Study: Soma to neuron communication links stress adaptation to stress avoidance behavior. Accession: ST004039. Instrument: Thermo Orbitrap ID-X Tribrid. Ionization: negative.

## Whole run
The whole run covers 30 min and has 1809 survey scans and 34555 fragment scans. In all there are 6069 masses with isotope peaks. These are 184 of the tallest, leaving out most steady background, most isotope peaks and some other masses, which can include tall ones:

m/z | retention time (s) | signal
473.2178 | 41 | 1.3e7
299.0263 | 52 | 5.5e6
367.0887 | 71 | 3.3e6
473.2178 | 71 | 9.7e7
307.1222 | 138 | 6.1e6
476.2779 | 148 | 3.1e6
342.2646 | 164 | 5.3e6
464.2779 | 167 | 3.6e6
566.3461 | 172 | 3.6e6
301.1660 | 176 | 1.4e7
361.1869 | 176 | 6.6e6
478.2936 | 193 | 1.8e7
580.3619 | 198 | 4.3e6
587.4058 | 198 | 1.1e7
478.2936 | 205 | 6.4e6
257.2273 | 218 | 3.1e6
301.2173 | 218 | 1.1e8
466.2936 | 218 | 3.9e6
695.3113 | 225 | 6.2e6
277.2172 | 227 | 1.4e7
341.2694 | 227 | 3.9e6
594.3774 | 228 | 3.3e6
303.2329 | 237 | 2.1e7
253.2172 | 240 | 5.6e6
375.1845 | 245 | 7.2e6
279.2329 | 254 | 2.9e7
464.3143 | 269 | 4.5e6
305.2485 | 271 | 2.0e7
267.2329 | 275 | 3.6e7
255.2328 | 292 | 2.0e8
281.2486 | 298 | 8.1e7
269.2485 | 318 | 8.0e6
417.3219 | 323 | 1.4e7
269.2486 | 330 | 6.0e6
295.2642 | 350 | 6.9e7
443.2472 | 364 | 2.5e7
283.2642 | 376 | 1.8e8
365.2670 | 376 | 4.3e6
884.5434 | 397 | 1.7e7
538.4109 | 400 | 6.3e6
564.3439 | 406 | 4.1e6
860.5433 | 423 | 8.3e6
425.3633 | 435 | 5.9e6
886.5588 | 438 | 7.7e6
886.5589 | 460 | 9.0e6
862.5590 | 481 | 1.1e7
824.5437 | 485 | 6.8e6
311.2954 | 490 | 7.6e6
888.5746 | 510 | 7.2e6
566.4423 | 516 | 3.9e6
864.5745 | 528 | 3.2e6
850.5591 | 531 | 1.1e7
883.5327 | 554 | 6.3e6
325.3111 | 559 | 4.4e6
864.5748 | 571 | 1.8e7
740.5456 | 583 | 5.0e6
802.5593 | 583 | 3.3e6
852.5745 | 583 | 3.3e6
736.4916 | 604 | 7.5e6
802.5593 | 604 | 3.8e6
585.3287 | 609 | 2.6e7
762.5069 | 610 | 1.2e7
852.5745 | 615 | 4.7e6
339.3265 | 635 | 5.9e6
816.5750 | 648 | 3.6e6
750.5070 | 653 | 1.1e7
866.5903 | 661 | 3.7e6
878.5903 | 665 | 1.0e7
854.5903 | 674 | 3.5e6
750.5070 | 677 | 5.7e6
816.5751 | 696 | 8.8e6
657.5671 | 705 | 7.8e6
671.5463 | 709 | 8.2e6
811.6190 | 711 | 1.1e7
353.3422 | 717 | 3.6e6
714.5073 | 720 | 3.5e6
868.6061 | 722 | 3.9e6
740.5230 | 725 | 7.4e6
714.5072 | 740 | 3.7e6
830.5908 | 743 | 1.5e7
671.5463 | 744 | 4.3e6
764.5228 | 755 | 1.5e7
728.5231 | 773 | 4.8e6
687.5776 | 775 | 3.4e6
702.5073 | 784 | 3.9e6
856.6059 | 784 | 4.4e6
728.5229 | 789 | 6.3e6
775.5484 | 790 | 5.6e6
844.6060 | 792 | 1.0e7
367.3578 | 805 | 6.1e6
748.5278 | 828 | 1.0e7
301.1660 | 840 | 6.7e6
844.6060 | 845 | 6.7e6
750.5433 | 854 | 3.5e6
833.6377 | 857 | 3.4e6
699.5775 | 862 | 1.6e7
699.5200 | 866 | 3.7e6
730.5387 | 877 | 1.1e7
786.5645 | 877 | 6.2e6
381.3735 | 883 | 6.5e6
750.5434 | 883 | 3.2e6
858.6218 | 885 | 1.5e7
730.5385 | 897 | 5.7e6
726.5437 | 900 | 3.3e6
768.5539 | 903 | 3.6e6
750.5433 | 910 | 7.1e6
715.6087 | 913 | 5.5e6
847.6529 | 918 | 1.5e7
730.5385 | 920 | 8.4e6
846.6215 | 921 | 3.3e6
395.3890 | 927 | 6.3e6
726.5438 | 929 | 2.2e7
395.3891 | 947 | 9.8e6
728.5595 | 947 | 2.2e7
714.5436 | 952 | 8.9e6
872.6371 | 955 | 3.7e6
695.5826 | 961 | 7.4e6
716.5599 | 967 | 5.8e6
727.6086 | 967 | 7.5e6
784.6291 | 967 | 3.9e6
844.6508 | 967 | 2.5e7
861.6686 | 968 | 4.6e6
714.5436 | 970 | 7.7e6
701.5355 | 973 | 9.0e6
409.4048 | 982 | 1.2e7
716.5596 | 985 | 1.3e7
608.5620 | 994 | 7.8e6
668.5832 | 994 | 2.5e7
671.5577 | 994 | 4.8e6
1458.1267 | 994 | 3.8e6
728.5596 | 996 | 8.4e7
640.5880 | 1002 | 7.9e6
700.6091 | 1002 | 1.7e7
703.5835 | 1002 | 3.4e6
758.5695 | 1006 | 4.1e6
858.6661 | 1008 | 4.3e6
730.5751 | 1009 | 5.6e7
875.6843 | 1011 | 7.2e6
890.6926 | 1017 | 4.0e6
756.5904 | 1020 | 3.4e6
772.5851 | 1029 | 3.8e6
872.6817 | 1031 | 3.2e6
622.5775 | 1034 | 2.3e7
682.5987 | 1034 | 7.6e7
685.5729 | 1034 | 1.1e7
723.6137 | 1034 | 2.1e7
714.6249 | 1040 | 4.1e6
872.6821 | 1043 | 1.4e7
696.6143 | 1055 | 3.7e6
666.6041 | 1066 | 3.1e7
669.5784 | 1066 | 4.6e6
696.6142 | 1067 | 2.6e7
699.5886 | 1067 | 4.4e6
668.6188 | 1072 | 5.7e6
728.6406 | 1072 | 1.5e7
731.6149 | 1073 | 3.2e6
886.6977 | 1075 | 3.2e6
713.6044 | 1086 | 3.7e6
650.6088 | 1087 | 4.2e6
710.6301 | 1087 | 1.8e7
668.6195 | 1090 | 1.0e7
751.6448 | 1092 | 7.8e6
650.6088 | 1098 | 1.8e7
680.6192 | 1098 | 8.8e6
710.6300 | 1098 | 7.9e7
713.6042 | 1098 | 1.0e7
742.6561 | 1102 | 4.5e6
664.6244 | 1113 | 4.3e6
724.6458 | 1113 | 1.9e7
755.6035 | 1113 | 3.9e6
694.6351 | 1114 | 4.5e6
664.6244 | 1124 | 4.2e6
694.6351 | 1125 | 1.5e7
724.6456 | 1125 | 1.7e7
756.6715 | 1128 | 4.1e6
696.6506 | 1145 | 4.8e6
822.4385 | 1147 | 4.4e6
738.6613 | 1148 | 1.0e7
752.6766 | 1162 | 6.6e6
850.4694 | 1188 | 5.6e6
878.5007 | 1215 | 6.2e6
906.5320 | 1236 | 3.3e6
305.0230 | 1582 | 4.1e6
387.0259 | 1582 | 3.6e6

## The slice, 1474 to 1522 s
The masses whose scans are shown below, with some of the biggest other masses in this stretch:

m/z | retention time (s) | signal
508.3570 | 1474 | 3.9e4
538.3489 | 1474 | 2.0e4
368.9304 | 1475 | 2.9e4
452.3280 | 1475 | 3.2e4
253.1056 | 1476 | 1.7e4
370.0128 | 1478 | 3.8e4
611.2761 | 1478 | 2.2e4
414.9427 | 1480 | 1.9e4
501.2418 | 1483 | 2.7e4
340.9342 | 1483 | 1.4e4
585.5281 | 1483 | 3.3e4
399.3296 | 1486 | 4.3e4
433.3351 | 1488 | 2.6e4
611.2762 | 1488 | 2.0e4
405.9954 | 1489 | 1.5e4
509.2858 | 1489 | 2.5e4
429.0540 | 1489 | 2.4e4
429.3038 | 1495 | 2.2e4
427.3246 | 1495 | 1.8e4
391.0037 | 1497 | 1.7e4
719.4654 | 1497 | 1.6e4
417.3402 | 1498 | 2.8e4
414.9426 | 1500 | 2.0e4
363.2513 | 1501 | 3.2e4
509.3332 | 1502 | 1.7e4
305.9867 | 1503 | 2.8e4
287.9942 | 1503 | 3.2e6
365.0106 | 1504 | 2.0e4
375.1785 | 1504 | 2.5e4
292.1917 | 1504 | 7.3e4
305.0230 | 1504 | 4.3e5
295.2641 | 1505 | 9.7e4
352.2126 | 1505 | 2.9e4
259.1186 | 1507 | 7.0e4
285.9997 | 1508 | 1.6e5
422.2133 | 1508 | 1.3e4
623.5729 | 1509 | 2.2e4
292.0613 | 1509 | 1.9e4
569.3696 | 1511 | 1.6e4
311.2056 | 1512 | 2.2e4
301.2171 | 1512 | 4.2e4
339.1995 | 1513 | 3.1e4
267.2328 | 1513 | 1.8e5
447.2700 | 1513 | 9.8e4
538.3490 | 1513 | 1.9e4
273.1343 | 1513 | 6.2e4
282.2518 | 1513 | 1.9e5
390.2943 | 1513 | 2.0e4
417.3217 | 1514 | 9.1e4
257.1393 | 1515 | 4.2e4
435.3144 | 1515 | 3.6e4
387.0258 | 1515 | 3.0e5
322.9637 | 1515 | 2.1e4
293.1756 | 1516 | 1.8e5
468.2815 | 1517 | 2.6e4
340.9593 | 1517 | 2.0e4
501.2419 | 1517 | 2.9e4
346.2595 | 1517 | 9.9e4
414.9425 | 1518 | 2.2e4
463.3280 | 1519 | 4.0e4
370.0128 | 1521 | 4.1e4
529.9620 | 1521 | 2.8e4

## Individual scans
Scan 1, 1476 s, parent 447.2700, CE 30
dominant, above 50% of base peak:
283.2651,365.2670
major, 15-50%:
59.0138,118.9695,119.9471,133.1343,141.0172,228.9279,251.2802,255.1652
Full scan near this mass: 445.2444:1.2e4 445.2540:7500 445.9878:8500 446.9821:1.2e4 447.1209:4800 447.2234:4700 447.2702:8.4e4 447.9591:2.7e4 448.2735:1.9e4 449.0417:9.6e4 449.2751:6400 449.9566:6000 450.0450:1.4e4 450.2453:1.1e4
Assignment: No confident match or formula.

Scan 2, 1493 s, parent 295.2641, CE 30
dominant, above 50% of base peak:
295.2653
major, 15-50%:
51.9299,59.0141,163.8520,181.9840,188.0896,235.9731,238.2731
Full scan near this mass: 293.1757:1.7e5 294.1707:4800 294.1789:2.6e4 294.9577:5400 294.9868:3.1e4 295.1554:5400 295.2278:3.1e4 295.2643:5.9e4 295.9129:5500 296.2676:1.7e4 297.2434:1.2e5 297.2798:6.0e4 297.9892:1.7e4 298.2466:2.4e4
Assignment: Tentative composition C19H35O2-. This scan alone may not settle the call. The spectrum may be mixed.

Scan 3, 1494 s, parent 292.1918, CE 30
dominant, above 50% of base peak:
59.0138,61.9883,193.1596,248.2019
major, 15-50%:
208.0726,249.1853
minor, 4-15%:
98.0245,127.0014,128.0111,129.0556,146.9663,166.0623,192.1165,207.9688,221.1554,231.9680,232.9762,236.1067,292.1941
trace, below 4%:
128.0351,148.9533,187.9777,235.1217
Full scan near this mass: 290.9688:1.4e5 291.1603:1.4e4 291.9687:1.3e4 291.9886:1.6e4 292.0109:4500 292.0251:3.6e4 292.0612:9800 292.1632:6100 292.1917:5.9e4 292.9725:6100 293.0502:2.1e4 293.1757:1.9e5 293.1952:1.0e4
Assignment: Tentative composition C17H26NO3-. This ion alone may not settle the call. The spectrum may be mixed.
Peak assignments: m/z 292.1941 precursor; m/z 249.1853 C16H25O2- (loss of HNCO); m/z 248.2019 C16H26NO- (loss of CO2); m/z 221.1554 C14H21O2- (loss of C3H5NO); m/z 193.1596 C13H21O- (loss of C4H5NO2); m/z 129.0556 C6H9O3- (loss of C11H17N); m/z 98.0245 C4H4NO2- (loss of C13H22O); m/z 59.0138 C2H3O2-

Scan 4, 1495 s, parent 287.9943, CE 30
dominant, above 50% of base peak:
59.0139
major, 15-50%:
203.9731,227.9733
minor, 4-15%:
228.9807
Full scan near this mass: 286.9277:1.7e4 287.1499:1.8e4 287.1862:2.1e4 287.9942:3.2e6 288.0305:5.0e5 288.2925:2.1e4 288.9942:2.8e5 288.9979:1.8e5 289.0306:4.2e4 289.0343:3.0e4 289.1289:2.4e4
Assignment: Formula candidates: C8H8N3O5P2- 0.68; C6H11NO8PS- 0.25. Top candidate: [M-H]- of C8H9N3O5P2. Under C8H8N3O5P2-: peaks explained: 227.9733 C6H4N3O3P2-, 203.9731 C4H4N3O3P2-, 59.0139 C2H3O2-. Precursor loses C2H4O2 to 227.9733.

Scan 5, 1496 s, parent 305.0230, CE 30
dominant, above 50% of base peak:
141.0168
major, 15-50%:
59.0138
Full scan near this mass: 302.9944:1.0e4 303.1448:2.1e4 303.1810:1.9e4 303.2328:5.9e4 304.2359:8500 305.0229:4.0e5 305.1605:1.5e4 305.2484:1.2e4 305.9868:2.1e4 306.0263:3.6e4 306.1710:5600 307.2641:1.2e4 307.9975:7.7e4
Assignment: Probably not a sample metabolite as such: salt cluster ion, C8H12O8Na3-. This scan alone may not settle the call.

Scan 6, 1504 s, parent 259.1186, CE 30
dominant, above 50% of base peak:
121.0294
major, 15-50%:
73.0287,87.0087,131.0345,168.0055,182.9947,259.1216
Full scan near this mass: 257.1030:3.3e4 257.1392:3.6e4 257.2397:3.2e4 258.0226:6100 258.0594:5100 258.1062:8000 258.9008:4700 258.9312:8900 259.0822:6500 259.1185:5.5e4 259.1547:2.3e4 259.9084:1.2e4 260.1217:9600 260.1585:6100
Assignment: Ion formula C12H19O6-; adduct and structure open.
Candidates for C12H20O6 [M-H]-, with the chance of each: 1,2,3-tripropanoylglycerol, CCC(=O)OCC(COC(=O)CC)OC(=O)CC: 0.27; other: 0.73
Peak assignments: m/z 259.1216 precursor; m/z 131.0345 C5H7O4- (loss of C7H12O2); m/z 121.0294 C7H5O2-; m/z 87.0087 C3H3O3- (loss of C9H16O3); m/z 73.0287 C3H5O2- (loss of C9H14O4)

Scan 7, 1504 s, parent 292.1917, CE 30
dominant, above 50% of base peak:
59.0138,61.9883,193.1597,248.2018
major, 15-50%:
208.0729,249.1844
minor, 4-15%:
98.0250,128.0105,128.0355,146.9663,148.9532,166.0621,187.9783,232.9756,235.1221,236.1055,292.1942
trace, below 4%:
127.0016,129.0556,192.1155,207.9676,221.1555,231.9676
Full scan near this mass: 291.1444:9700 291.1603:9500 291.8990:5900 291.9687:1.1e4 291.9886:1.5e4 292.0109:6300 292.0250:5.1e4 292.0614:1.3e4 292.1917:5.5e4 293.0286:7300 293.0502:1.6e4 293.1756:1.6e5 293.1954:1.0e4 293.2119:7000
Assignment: Tentative composition C17H26NO3-. This ion alone may not settle the call. The spectrum may be mixed.
Peak assignments: m/z 292.1942 precursor; m/z 248.2018 C16H26NO- (loss of CO2); m/z 193.1597 C13H21O- (loss of C4H5NO2); m/z 128.0355 C5H6NO3- (loss of C12H20); m/z 98.0250 C4H4NO2- (loss of C13H22O); m/z 59.0138 C2H3O2-

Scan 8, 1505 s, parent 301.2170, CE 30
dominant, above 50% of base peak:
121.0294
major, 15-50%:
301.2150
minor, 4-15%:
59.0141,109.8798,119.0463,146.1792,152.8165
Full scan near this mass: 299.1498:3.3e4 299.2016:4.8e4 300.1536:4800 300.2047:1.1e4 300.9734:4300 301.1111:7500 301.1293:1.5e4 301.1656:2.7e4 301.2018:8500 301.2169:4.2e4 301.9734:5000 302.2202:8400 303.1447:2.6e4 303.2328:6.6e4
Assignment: Ion formula C20H29O2-; adduct and structure open.
Peak assignments: m/z 301.2150 precursor; m/z 121.0294 C7H5O2- (loss of C13H24); m/z 59.0141 C2H3O2-

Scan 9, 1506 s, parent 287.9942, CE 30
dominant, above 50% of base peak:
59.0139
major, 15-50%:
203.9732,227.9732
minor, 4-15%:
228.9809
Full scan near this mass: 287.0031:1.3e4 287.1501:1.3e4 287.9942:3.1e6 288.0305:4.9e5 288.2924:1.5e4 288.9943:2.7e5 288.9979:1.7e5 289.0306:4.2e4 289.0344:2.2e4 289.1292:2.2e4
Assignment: Precursor loses C2H4O2 to 227.9732.

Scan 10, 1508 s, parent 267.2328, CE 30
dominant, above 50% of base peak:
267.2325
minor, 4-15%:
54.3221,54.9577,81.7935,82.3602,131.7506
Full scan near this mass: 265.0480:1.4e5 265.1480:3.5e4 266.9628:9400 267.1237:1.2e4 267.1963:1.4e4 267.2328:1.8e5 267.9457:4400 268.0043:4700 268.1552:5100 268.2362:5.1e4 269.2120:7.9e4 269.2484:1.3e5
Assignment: Tentative composition C17H31O2-. This scan alone may not settle the call.

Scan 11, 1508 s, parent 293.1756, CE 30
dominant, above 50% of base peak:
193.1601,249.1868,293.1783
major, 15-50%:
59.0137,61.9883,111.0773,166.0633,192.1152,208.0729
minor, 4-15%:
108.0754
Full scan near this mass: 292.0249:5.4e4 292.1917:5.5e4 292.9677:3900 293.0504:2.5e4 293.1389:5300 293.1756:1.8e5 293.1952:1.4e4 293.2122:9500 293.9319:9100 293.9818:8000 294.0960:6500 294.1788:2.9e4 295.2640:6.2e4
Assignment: Precursor loses CO2 to 249.1868.

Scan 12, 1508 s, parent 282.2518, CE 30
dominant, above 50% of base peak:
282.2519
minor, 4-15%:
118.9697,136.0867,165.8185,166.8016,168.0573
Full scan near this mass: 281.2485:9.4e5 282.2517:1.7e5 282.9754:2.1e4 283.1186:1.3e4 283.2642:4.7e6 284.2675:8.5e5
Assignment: Tentative composition C18H33O2-. The selected precursor is its M+1 isotope peak.

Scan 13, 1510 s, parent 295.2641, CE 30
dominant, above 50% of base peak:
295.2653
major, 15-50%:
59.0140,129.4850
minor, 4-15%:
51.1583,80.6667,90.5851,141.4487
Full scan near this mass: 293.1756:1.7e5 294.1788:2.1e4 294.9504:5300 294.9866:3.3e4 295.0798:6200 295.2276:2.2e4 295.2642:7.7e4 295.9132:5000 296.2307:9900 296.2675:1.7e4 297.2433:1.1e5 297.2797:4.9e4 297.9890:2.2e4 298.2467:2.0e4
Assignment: Tentative composition C19H35O2-. This scan alone may not settle the call.

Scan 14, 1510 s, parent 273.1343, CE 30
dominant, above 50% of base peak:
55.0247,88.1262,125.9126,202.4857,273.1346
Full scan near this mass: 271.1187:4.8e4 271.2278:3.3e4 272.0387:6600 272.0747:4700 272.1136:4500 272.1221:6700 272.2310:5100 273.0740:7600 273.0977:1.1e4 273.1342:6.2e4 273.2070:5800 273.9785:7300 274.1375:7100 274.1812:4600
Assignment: Tentative composition C13H21O6-. This scan alone may not settle the call. Some main peaks are unassigned, so the spectrum may be mixed.

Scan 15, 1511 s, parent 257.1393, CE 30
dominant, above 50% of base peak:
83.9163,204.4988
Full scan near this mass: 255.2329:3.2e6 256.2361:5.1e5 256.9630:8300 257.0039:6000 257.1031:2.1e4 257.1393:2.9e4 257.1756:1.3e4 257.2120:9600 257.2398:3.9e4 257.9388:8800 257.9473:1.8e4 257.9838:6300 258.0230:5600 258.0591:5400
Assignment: Ion formula C13H21O5-; adduct and structure open. This scan alone may not settle the call. The spectrum may be mixed.

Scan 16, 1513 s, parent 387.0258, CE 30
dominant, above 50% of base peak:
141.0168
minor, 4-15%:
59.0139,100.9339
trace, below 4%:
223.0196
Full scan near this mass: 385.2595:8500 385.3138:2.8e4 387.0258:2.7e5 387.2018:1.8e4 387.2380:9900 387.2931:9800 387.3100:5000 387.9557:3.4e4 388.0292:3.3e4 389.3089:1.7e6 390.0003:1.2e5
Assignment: Probably not a sample metabolite as such: salt cluster ion, C10H15O10Na4-.

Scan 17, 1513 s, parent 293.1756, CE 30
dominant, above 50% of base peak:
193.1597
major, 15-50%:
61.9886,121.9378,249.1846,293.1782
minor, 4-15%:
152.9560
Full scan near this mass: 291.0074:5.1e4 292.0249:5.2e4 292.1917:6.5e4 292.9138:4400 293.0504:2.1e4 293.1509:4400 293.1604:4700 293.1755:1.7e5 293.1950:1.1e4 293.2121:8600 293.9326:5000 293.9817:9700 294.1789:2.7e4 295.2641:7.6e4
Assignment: Ion formula C17H25O4-; adduct and structure open.
Peak assignments: m/z 293.1782 precursor; m/z 193.1597 C13H21O- (loss of C4H4O3)

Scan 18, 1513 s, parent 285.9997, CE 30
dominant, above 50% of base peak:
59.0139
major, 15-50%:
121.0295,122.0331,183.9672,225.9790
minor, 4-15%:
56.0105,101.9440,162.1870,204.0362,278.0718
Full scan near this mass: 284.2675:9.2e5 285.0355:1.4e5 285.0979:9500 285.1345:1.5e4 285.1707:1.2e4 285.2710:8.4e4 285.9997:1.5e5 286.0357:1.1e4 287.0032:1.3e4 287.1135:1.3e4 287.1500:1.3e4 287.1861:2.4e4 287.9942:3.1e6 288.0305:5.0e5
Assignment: Precursor loses C2H4O2 to 225.9790.

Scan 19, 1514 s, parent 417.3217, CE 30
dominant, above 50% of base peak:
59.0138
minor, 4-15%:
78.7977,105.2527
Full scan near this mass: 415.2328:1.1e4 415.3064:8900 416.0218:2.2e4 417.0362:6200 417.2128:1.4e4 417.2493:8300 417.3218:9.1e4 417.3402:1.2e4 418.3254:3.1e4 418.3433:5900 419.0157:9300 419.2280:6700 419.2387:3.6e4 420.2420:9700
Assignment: Ion formula C23H45O6-; adduct and structure open. This scan alone may not settle the call.
Peak assignments: m/z 59.0138 C2H3O2-

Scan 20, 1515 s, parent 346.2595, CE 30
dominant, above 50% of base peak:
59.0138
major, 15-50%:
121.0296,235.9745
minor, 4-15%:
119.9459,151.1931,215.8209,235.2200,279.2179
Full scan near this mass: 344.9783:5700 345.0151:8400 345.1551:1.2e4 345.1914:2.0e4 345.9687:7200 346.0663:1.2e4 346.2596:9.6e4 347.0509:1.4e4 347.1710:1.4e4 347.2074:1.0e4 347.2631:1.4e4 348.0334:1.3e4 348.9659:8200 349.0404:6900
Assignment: Ion formula C18H36NO5-; adduct and structure open.
Candidates for C16H33NO3 [M+CH3COO]-, with the chance of each: Lauryl diethanolamide, CCCCCCCCCCCC(=O)N(CCO)CCO: 0.28; N-[2-(2-hydroxyethoxy)ethyl]dodecanamide, CCCCCCCCCCCC(=O)NCCOCCO: 0.04; other: 0.68
Peak assignments: m/z 279.2179 C14H31O5- (loss of C4H5N); m/z 121.0296 C7H5O2-; m/z 59.0138 C2H3O2-

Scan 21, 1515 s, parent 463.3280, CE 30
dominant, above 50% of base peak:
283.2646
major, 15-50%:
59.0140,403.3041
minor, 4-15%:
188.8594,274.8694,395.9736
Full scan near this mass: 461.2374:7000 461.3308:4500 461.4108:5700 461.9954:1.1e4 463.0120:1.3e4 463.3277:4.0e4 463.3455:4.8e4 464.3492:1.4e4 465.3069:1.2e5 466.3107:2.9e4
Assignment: Tentative composition C24H47O8-. This ion alone may not settle the call. The spectrum may be mixed.
Peak assignments: m/z 283.2646 C18H35O2- (loss of C6H12O6); m/z 59.0140 C2H3O2-

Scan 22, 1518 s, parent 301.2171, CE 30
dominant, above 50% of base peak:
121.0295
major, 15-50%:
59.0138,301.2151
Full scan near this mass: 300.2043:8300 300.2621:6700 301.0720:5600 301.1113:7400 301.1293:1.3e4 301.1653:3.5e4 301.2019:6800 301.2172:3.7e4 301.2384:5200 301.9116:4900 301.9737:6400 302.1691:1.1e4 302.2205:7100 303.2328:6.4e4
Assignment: Ion C20H29O2-, likely [M-H]- of C20H30O2; structure open.
Peak assignments: m/z 301.2151 precursor; m/z 121.0295 C7H5O2- (loss of C13H24); m/z 59.0138 C2H3O2-

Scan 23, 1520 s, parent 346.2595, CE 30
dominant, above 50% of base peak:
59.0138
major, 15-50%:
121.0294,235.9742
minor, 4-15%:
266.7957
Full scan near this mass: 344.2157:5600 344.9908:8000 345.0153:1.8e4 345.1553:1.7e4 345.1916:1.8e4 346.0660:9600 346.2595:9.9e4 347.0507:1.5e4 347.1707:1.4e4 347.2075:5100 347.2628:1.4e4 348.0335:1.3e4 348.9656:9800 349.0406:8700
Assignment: Ion formula C18H36NO5-; adduct and structure open.
Candidates for C16H33NO3 [M+CH3COO]-, with the chance of each: Lauryl diethanolamide, CCCCCCCCCCCC(=O)N(CCO)CCO: 0.28; N-[2-(2-hydroxyethoxy)ethyl]dodecanamide, CCCCCCCCCCCC(=O)NCCOCCO: 0.04; other: 0.68
Peak assignments: m/z 121.0294 C7H5O2-; m/z 59.0138 C2H3O2-

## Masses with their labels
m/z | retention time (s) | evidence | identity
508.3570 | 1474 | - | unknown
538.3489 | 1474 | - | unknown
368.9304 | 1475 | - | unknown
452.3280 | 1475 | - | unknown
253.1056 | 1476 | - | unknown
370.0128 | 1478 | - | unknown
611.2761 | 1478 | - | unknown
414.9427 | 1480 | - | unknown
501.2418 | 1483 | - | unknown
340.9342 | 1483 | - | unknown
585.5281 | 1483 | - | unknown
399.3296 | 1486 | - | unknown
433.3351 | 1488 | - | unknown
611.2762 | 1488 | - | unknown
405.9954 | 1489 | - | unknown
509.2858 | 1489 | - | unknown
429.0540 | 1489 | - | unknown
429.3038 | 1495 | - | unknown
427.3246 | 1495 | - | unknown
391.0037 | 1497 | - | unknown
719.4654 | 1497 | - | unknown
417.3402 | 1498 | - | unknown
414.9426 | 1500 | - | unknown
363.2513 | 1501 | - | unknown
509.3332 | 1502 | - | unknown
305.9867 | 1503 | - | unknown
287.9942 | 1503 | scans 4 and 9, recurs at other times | unknown (perhaps background, or a peak's tail)
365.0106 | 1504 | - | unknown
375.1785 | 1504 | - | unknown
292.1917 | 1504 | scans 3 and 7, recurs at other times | tentatively C17H26NO3- (the spectrum may be mixed) (perhaps background, or a peak's tail)
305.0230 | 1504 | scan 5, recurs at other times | probably a salt cluster ion (perhaps background, or a peak's tail)
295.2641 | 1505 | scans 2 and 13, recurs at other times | tentatively C19H35O2- (the spectrum may be mixed) (perhaps background, or a peak's tail)
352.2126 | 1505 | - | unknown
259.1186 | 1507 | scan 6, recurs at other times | C12H19O6- (perhaps background, or a peak's tail)
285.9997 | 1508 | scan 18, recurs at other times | unknown (perhaps background, or a peak's tail)
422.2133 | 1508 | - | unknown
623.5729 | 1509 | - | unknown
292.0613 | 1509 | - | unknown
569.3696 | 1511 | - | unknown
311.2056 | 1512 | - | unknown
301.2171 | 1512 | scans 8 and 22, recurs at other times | probably C20H30O2 [M-H]- (perhaps background, or a peak's tail)
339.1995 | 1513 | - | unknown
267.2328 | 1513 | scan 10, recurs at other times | tentatively C17H31O2- (perhaps background, or a peak's tail)
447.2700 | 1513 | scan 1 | unknown
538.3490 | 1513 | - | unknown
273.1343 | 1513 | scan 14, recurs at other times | tentatively C13H21O6- (the spectrum may be mixed) (perhaps background, or a peak's tail)
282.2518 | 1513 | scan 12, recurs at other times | perhaps an isotope peak of C18H33O2- (perhaps background, or a peak's tail)
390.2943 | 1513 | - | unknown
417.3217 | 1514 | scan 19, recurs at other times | probably C23H45O6- (perhaps background, or a peak's tail)
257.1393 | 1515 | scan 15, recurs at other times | probably C13H21O5- (the spectrum may be mixed) (perhaps background, or a peak's tail)
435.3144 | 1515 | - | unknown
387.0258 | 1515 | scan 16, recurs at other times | probably a salt cluster ion (perhaps background, or a peak's tail)
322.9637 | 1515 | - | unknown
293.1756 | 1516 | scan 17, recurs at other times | C17H25O4- (perhaps background, or a peak's tail)
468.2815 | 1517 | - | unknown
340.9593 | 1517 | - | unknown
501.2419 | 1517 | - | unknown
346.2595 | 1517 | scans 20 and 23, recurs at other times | C18H36NO5- (perhaps background, or a peak's tail)
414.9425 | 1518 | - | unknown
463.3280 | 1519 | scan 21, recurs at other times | tentatively C24H47O8- (the spectrum may be mixed) (perhaps background, or a peak's tail)
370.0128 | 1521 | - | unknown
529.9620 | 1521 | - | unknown